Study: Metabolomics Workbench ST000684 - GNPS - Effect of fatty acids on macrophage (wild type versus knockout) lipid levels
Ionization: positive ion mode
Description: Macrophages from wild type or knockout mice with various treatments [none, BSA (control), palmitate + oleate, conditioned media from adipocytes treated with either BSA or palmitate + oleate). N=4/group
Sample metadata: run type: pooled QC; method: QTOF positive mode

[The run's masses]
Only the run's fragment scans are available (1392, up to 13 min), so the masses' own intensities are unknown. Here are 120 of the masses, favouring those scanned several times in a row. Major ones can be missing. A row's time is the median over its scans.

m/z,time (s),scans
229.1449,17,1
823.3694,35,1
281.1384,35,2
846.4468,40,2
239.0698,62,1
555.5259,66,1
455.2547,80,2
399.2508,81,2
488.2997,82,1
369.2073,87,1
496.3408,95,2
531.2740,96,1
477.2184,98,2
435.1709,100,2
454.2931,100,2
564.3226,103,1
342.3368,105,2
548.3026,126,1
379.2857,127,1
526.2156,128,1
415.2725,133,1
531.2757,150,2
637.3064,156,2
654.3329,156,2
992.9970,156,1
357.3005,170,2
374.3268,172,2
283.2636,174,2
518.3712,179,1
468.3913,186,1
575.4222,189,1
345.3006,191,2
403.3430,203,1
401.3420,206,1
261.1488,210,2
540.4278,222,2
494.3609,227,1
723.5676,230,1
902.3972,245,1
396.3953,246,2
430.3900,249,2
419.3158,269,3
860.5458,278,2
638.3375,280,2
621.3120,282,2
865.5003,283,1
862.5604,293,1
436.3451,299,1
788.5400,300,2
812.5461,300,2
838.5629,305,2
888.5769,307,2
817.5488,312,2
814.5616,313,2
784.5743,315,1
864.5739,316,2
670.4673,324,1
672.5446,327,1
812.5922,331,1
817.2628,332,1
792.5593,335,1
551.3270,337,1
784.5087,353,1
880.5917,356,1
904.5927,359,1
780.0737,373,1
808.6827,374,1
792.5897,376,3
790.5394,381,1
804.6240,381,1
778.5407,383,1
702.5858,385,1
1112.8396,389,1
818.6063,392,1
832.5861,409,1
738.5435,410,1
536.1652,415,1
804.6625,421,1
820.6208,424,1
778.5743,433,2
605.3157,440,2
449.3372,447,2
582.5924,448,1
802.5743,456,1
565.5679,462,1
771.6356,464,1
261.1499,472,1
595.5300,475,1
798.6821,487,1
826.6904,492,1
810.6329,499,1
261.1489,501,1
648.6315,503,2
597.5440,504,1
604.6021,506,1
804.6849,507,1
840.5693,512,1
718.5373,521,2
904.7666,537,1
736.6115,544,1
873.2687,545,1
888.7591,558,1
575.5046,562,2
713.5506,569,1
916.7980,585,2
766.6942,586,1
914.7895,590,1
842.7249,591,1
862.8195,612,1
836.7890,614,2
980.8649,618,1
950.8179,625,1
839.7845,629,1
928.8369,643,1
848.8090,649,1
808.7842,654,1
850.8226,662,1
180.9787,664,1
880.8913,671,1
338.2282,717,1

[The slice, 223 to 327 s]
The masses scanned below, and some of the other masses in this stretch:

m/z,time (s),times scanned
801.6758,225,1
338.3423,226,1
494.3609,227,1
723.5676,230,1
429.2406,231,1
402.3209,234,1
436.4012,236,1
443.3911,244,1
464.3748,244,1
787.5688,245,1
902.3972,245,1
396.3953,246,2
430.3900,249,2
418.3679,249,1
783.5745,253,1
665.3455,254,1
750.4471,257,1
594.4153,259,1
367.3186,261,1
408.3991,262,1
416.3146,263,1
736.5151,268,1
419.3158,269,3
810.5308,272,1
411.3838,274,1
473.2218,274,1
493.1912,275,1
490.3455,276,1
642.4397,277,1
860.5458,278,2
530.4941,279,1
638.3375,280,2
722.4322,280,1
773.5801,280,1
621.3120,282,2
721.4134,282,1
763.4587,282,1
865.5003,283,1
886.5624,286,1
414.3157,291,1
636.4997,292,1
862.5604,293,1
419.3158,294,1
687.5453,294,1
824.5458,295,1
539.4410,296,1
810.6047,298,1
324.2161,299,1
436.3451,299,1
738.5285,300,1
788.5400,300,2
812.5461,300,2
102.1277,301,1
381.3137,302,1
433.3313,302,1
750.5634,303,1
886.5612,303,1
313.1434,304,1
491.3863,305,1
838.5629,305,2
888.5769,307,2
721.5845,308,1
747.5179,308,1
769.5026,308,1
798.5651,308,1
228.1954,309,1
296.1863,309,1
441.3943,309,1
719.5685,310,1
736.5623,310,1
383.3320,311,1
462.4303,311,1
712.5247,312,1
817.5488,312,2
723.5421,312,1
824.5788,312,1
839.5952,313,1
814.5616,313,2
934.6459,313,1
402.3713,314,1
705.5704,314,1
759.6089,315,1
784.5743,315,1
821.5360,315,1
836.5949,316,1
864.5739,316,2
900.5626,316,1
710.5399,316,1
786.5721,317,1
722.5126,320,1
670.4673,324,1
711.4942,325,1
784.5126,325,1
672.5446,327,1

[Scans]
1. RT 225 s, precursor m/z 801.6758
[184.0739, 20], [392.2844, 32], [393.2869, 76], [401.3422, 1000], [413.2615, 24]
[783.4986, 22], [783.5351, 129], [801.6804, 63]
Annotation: Tentative composition C54H89O4+. This ion alone may not settle the call.
Peak formulas, by exact mass:
  801.6804 C54H89O4+ (precursor)
  401.3422 C27H45O2+

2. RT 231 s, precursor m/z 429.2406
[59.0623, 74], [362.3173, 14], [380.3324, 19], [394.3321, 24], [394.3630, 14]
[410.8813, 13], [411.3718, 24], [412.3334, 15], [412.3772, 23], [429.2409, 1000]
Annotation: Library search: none. No formula scored well.

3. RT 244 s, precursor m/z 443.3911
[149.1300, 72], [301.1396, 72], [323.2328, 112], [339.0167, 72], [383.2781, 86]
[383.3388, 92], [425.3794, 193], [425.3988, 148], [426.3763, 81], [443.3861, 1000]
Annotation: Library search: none. No formula scored well. Neutral losses: H2O to 425.3794.

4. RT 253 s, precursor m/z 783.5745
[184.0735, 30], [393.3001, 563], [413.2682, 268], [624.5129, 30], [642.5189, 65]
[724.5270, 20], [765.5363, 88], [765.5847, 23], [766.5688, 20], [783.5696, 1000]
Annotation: C46H80NaO8+; most likely C46H80O8 as [M+Na]+. No structure assigned.
Peak formulas, by exact mass:
  783.5696 C46H80NaO8+ (precursor)
  393.3001 C24H41O4+

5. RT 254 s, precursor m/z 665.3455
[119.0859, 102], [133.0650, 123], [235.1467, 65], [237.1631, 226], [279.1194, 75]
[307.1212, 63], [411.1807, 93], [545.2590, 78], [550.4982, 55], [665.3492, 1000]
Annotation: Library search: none. No formula scored well. Low-mass fragments fit 119.0859 C9H11+.

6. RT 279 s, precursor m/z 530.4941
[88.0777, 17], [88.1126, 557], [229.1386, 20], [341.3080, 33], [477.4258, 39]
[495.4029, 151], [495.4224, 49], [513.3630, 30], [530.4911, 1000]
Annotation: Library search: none. Tentative formulas, best first: C35H64NO2+, score 0.64. Top candidate: [M+H]+ of C35H63NO2. Low-mass fragments fit 88.1126 C5H14N+.

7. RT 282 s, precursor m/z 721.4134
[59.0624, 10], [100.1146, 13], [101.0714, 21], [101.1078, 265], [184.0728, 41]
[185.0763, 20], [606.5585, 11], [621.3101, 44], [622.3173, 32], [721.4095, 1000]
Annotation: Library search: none. No formula scored well. Low-mass fragments fit 101.1078 C5H13N2+, 101.0714 C4H9N2O+.

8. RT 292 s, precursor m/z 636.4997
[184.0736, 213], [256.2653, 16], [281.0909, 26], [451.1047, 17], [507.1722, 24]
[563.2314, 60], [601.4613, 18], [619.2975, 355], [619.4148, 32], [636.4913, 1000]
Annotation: Tentative composition C34H71NO7P+.

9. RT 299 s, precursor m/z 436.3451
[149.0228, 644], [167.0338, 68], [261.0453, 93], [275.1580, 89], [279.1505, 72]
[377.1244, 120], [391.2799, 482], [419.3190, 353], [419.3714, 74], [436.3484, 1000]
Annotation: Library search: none. No formula scored well. Neutral losses: NH3 to 419.3190.

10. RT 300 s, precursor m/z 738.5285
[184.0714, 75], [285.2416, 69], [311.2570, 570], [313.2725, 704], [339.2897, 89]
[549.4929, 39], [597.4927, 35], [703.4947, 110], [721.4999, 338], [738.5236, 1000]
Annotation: Tentative composition C38H77NO10P+.
Peak formulas, by exact mass:
  738.5236 C38H77NO10P+ (precursor)
  721.4999 C38H74O10P+ (loss of NH3)
  703.4947 C38H72O9P+ (loss of H2O + NH3)
  339.2897 C21H39O3+
  313.2725 C19H37O3+
  311.2570 C19H35O3+
  285.2416 C17H33O3+

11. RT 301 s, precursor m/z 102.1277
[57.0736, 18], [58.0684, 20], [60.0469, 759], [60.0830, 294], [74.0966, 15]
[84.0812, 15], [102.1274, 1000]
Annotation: Tentative composition C6H16N+.

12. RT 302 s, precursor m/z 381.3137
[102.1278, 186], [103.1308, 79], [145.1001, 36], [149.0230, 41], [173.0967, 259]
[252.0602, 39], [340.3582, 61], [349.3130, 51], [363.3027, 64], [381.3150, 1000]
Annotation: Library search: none. No formula scored well. Neutral losses: H2O to 363.3027. Low-mass fragments fit 102.1278 C6H16N+.

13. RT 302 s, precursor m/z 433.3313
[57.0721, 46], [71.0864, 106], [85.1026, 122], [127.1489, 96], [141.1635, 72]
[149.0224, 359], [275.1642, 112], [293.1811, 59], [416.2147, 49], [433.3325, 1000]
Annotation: C27H45O4+; most likely C27H44O4 as [M+H]+. No structure assigned. This scan alone may not settle the call.
Peak formulas, by exact mass:
  433.3325 C27H45O4+ (precursor)
  275.1642 C17H23O3+ (loss of C10H22O)
  149.0224 C8H5O3+
  141.1635 C10H21+
  127.1489 C9H19+
  71.0864 C5H11+
Structure candidates for C27H44O4 [M+H]+, most likely first:
  2-O-decyl 1-O-nonyl benzene-1,2-dicarboxylate, CCCCCCCCCCOC(=O)c1ccccc1C(=O)OCCCCCCCCC, p=0.13
  not listed, p=0.87

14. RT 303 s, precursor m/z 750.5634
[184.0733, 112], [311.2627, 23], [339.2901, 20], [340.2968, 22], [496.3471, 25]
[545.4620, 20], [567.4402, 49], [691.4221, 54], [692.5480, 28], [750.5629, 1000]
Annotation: Probably PS O-34:0, C40H80NO9P, as [M+H]+. This scan alone may not settle the call.
Peak formulas, by exact mass:
  750.5629 C40H81NO9P+ (precursor)
  567.4402 C30H64O7P+ (loss of C10H17NO2)
  339.2901 C21H39O3+
  184.0733 C5H15NO4P+

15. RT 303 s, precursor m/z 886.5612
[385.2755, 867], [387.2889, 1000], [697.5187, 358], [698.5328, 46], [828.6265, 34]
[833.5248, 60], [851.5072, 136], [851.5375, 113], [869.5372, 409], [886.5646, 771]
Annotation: Lipid: PG 44:11 (C50H77O10P, [M+NH4]+).
Peak formulas, by exact mass:
  886.5646 C50H81NO10P+ (precursor)
  869.5372 C50H78O10P+ (loss of NH3)
  387.2889 C25H39O3+
  385.2755 C25H37O3+

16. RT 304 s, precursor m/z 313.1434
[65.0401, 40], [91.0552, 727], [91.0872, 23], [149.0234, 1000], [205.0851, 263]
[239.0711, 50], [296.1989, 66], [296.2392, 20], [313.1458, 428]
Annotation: [M+H]+ of C19H20O4; probably Benzyl butyl phthalate, CCCCOC(=O)c1ccccc1C(=O)OCc1ccccc1 or a near isomer. Class: Benzene and substituted derivatives.
Peak formulas, by exact mass:
  313.1458 C19H21O4+ (precursor)
  239.0711 C15H11O3+ (loss of C4H10O)
  205.0851 C12H13O3+ (loss of C7H8O)
  149.0234 C8H5O3+ (loss of C11H16O)
  91.0552 C7H7+
Structure candidates for C19H20O4 [M+H]+, most likely first:
  Benzyl butyl phthalate, CCCCOC(=O)c1ccccc1C(=O)OCc1ccccc1, p=0.45
  not listed, p=0.55

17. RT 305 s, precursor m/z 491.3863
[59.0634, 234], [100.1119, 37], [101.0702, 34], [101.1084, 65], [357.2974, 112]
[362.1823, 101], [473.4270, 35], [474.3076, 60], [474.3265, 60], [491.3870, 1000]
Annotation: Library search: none. No formula scored well. Low-mass fragments fit 101.0702 C4H9N2O+, 100.1119 C6H14N+.

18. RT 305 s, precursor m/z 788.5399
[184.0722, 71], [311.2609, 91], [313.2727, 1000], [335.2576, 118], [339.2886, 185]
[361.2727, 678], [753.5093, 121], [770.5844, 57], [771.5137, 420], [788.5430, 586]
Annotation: Tentative composition C42H79NO10P+.
Peak formulas, by exact mass:
  788.5430 C42H79NO10P+ (precursor)
  771.5137 C42H76O10P+ (loss of NH3)
  753.5093 C42H74O9P+ (loss of H2O + NH3)
  361.2727 C23H37O3+
  339.2886 C21H39O3+
  335.2576 C21H35O3+
  313.2727 C19H37O3+
  184.0722 C5H15NO4P+

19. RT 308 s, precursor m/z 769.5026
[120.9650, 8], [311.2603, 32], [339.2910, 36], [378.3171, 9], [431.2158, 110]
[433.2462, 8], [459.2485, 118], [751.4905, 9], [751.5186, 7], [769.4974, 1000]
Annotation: Tentative composition C40H75NaO10P+.
Peak formulas, by exact mass:
  769.4974 C40H75NaO10P+ (precursor)
  751.4905 C40H73NaO9P+ (loss of H2O)
  433.2462 C23H39NaO4P+
  431.2158 C19H37NaO7P+
  339.2910 C21H39O3+

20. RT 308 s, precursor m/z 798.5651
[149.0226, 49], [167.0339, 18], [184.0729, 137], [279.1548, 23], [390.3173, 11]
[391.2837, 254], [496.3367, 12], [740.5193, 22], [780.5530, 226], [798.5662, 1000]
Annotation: C44H81NO9P+; most likely C44H80NO9P as [M+H]+. No structure assigned.
Peak formulas, by exact mass:
  798.5662 C44H81NO9P+ (precursor)
  780.5530 C44H79NO8P+ (loss of H2O)
  740.5193 C41H75NO8P+ (loss of C3H6O)
  496.3367 C24H51NO7P+
  391.2837 C24H39O4+
  390.3173 C28H40N+
  184.0729 C5H15NO4P+
  167.0339 C8H7O4+
  149.0226 C8H5O3+

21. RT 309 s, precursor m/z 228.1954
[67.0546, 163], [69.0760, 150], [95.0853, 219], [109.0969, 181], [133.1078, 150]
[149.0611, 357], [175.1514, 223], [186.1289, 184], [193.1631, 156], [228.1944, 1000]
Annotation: Tentative composition C13H26NO2+.

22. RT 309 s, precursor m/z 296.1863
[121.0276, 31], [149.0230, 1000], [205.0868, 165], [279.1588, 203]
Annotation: [M+NH4]+ of C16H22O4; probably Dibutyl phthalate, CCCCOC(=O)c1ccccc1C(=O)OCCCC or a near isomer.
Peak formulas, by exact mass:
  279.1588 C16H23O4+ (loss of NH3)
  149.0230 C8H5O3+
Structure candidates for C16H22O4 [M+NH4]+, most likely first:
  Dibutyl phthalate, CCCCOC(=O)c1ccccc1C(=O)OCCCC, p=0.45
  Diisobutyl phthalate, CC(C)COC(=O)c1ccccc1C(=O)OCC(C)C, p=0.03
  not listed, p=0.52

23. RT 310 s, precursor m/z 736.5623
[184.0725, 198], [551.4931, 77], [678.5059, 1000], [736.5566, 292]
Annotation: Tentative composition C44H71N7NaO+. This scan alone may not settle the call.
Peak formulas, by exact mass:
  736.5566 C44H71N7NaO+ (precursor)
  678.5059 C42H65N5NaO+ (loss of C2H6N2)

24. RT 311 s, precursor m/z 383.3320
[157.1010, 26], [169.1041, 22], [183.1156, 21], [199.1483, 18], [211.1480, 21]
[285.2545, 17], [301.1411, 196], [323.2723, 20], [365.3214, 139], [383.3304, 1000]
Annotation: Tentative composition C27H43O+. This spectrum alone may not be enough to confirm it.
Peak formulas, by exact mass:
  383.3304 C27H43O+ (precursor)
  365.3214 C27H41+ (loss of H2O)
  323.2723 C24H35+ (loss of C3H8O)
  211.1480 C16H19+ (loss of C11H24O)
  199.1483 C15H19+ (loss of C12H24O)
  183.1156 C14H15+
  157.1010 C12H13+
Structure candidates for C27H42O [M+H]+, most likely first:
  3,5-cholestadien-7-one, CC(C)CCCC(C)C1CCC2C3C(=O)C=C4C=CCCC4(C)C3CCC12C, p=0.20
  CC(C)CCCC(C)C1CCC2C3=CC=C4CC(=O)CCC4(C)C3CCC21C, p=0.06
  CC(C)CCCC(C)C1CCC2C3C(C=O)=C4C=CCCC4(C)C3CCC12C, p=0.04
  CC1=C(C#CC2=CCCC3(C)C2CCC3C(C)CCCC(C)C)CC(O)CC1, p=0.04
  not listed, p=0.66

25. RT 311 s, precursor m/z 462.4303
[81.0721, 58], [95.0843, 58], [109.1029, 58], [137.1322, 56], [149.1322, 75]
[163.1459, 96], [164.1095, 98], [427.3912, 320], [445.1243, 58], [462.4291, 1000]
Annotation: Tentative composition C30H56NO2+.

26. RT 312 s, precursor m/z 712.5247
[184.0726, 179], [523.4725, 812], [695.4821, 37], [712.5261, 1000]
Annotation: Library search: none. Tentative formulas, best first: C38H76NNaO7P+, score 0.09.

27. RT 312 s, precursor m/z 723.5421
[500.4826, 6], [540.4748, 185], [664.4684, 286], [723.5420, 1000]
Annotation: A weak lead: SM 34:2;O2, C39H77N2O6P, [M+Na]+.
Peak formulas, by exact mass:
  723.5420 C39H77N2NaO6P+ (precursor)
  664.4684 C36H68NNaO6P+ (loss of C3H9N)

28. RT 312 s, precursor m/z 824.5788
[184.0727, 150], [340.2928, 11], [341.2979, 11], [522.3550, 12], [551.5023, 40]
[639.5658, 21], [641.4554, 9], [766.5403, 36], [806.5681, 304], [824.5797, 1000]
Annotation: Tentative composition C46H83NO9P+.
Peak formulas, by exact mass:
  824.5797 C46H83NO9P+ (precursor)
  806.5681 C46H81NO8P+ (loss of H2O)
  766.5403 C43H77NO8P+ (loss of C3H6O)
  551.5023 C35H67O4+
  184.0727 C5H15NO4P+

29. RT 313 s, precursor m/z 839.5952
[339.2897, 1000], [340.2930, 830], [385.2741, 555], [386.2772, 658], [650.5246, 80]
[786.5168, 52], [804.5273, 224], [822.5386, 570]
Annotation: Tentative composition C46H84N2O9P+. This ion alone may not settle the call.
Peak formulas, by exact mass:
  650.5246 C39H73NO4P+ (loss of C7H11NO5)
  339.2897 C21H39O3+

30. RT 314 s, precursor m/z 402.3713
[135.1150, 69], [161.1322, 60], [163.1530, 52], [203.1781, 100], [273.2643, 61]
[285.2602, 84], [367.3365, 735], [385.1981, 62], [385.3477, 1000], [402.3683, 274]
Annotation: Tentative composition C27H48NO+.
Peak formulas, by exact mass:
  402.3683 C27H48NO+ (precursor)
  385.3477 C27H45O+ (loss of NH3)
  367.3365 C27H43+ (loss of H2O + NH3)
  203.1781 C15H23+ (loss of C12H25NO)
  161.1322 C12H17+

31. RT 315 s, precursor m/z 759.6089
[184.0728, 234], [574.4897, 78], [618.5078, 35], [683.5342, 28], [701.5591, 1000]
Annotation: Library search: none. Tentative formulas, best first: C42H83N2O9+, score 0.09.

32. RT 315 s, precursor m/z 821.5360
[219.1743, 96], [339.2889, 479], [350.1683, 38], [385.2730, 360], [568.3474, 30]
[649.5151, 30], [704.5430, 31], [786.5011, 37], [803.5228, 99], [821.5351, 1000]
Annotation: Tentative composition C46H78O10P+.
Peak formulas, by exact mass:
  821.5351 C46H78O10P+ (precursor)
  803.5228 C46H76O9P+ (loss of H2O)
  339.2889 C21H39O3+
  219.1743 C15H23O+

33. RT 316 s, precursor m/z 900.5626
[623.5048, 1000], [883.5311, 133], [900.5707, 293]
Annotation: C47H83NO13P+; most likely C47H79O13P as [M+NH4]+. No structure assigned.
Peak formulas, by exact mass:
  883.5311 C47H80O13P+ (loss of NH3)

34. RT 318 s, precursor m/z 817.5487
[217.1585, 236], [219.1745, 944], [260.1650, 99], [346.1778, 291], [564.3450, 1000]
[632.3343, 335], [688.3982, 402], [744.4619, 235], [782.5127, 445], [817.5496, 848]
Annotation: C48H73N4O7+; most likely C48H69N3O7 as [M+NH4]+. No structure assigned.
Peak formulas, by exact mass:
  817.5496 C48H73N4O7+ (precursor)
  782.5127 C48H68N3O6+ (loss of H2O + NH3)
  744.4619 C44H62N3O7+ (loss of C4H11N)
  688.3982 C40H54N3O7+ (loss of C8H19N)
  632.3343 C36H46N3O7+ (loss of C12H27N)
  564.3450 C33H46N3O5+
  260.1650 C16H22NO2+
  219.1745 C15H23O+
  217.1585 C15H21O+
Structure candidates for C48H69N3O7 [M+NH4]+, most likely first:
  CC(C)(C)c1cc(Cn2c(=O)n(Cc3cc(C(C)(C)C)c(O)c(C(C)(C)C)c3)c(=O)n(C(O)c3cc(C(C)(C)C)c(O)c(C(C)(C)C)c3)c2=O)cc(C(C)(C)C)c1O (in silico), p=0.12
  CC(C)(C)c1cc(Cn2c(=O)n(Cc3cc(C(C)(C)C)c(O)c(C(C)(C)C)c3)c(=O)n(Cc3cc(C(C)(C)C)c(O)c(C(C)(C)CO)c3)c2=O)cc(C(C)(C)C)c1O (in silico), p=0.04
  not listed, p=0.84

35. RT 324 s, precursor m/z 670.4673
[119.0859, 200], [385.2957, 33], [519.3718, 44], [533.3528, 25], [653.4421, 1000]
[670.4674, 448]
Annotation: C40H64NO7+; most likely C40H60O7 as [M+NH4]+. No structure assigned.
Peak formulas, by exact mass:
  670.4674 C40H64NO7+ (precursor)
  653.4421 C40H61O7+ (loss of NH3)
  119.0859 C9H11+

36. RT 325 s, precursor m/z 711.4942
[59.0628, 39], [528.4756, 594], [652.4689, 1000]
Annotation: Tentative composition C42H67N2O7+. This ion alone may not settle the call.
Peak formulas, by exact mass:
  652.4689 C41H64O6+•
  528.4756 C35H62NO2+ (loss of C7H5NO5)

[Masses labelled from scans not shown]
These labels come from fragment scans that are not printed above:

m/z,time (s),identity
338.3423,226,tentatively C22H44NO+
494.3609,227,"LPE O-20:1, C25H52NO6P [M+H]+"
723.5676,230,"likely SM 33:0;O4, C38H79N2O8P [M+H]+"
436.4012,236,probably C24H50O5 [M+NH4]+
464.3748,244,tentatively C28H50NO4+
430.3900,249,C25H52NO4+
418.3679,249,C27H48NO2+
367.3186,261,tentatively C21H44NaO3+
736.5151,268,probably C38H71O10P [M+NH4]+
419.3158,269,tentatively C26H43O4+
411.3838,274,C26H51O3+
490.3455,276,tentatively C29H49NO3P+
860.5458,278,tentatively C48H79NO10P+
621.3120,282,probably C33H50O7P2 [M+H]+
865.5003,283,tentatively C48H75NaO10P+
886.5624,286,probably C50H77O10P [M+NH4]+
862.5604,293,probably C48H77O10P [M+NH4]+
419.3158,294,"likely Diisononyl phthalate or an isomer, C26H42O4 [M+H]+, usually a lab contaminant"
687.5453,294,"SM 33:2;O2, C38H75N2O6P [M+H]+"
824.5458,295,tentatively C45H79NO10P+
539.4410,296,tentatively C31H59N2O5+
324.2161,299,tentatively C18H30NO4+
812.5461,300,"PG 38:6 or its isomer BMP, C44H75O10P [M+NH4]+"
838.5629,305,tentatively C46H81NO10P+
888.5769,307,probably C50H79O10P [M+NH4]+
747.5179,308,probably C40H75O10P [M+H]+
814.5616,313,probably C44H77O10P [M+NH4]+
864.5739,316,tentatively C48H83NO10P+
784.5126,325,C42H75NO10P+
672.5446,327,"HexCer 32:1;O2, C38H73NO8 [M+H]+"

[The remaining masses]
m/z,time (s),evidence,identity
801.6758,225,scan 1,tentatively C54H89O4+
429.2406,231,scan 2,no label
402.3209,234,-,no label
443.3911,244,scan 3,no label
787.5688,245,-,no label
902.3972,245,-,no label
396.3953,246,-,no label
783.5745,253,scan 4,probably C46H80O8 [M+Na]+
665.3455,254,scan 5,no label
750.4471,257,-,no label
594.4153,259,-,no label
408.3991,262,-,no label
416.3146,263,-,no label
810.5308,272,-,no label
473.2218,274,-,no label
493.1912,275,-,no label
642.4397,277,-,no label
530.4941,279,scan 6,no label
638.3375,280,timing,probably [M+NH4]+ of the molecule that gives 621.3120 (C33H50O7P2)
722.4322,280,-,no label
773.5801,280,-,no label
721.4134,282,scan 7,no label
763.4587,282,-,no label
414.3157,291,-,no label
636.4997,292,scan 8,tentatively C34H71NO7P+
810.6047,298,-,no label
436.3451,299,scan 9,no label
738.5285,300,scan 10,tentatively C38H77NO10P+
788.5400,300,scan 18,tentatively C42H79NO10P+
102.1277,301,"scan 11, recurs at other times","tentatively C6H16N+ (perhaps background, or a peak's tail)"
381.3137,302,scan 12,no label
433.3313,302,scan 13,probably C27H44O4 [M+H]+
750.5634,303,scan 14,"likely PS O-34:0, C40H80NO9P [M+H]+"
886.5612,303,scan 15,"PG 44:11 or its isomer BMP, C50H77O10P [M+NH4]+"
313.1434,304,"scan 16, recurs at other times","likely Benzyl butyl phthalate or an isomer, C19H20O4 [M+H]+, usually a lab contaminant (perhaps background, or a peak's tail)"
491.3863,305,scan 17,no label
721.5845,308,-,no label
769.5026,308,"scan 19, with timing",probably [M+Na]+ of the molecule that gives 747.5179 (C40H75O10P)
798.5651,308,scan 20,probably C44H80NO9P [M+H]+
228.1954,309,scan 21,tentatively C13H26NO2+
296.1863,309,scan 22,"likely Dibutyl phthalate or an isomer, C16H22O4 [M+NH4]+, usually a lab contaminant"
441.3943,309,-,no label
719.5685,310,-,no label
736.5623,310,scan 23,tentatively C44H71N7NaO+
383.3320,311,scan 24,tentatively C27H43O+
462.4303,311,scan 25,tentatively C30H56NO2+
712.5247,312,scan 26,no label
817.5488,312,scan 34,probably C48H69N3O7 [M+NH4]+
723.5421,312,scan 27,"tentatively SM 34:2;O2, C39H77N2O6P [M+Na]+"
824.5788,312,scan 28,tentatively C46H83NO9P+
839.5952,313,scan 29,tentatively C46H84N2O9P+
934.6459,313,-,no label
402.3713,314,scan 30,tentatively C27H48NO+
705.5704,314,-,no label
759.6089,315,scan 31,no label
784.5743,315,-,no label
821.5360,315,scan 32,tentatively C46H78O10P+
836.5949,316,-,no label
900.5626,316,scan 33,probably C47H79O13P [M+NH4]+
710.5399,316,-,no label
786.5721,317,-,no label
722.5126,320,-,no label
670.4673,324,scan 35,probably C40H60O7 [M+NH4]+
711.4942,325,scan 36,tentatively C42H67N2O7+

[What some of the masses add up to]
- At 282 s, 2 masses probably come from one molecule, C33H50O7P2: 621.3120 [M+H]+ and 638.3375 [M+NH4]+.
- At 308 s, 2 masses probably come from one molecule, C40H75O10P: 747.5179 [M+H]+ and 769.5026 [M+Na]+.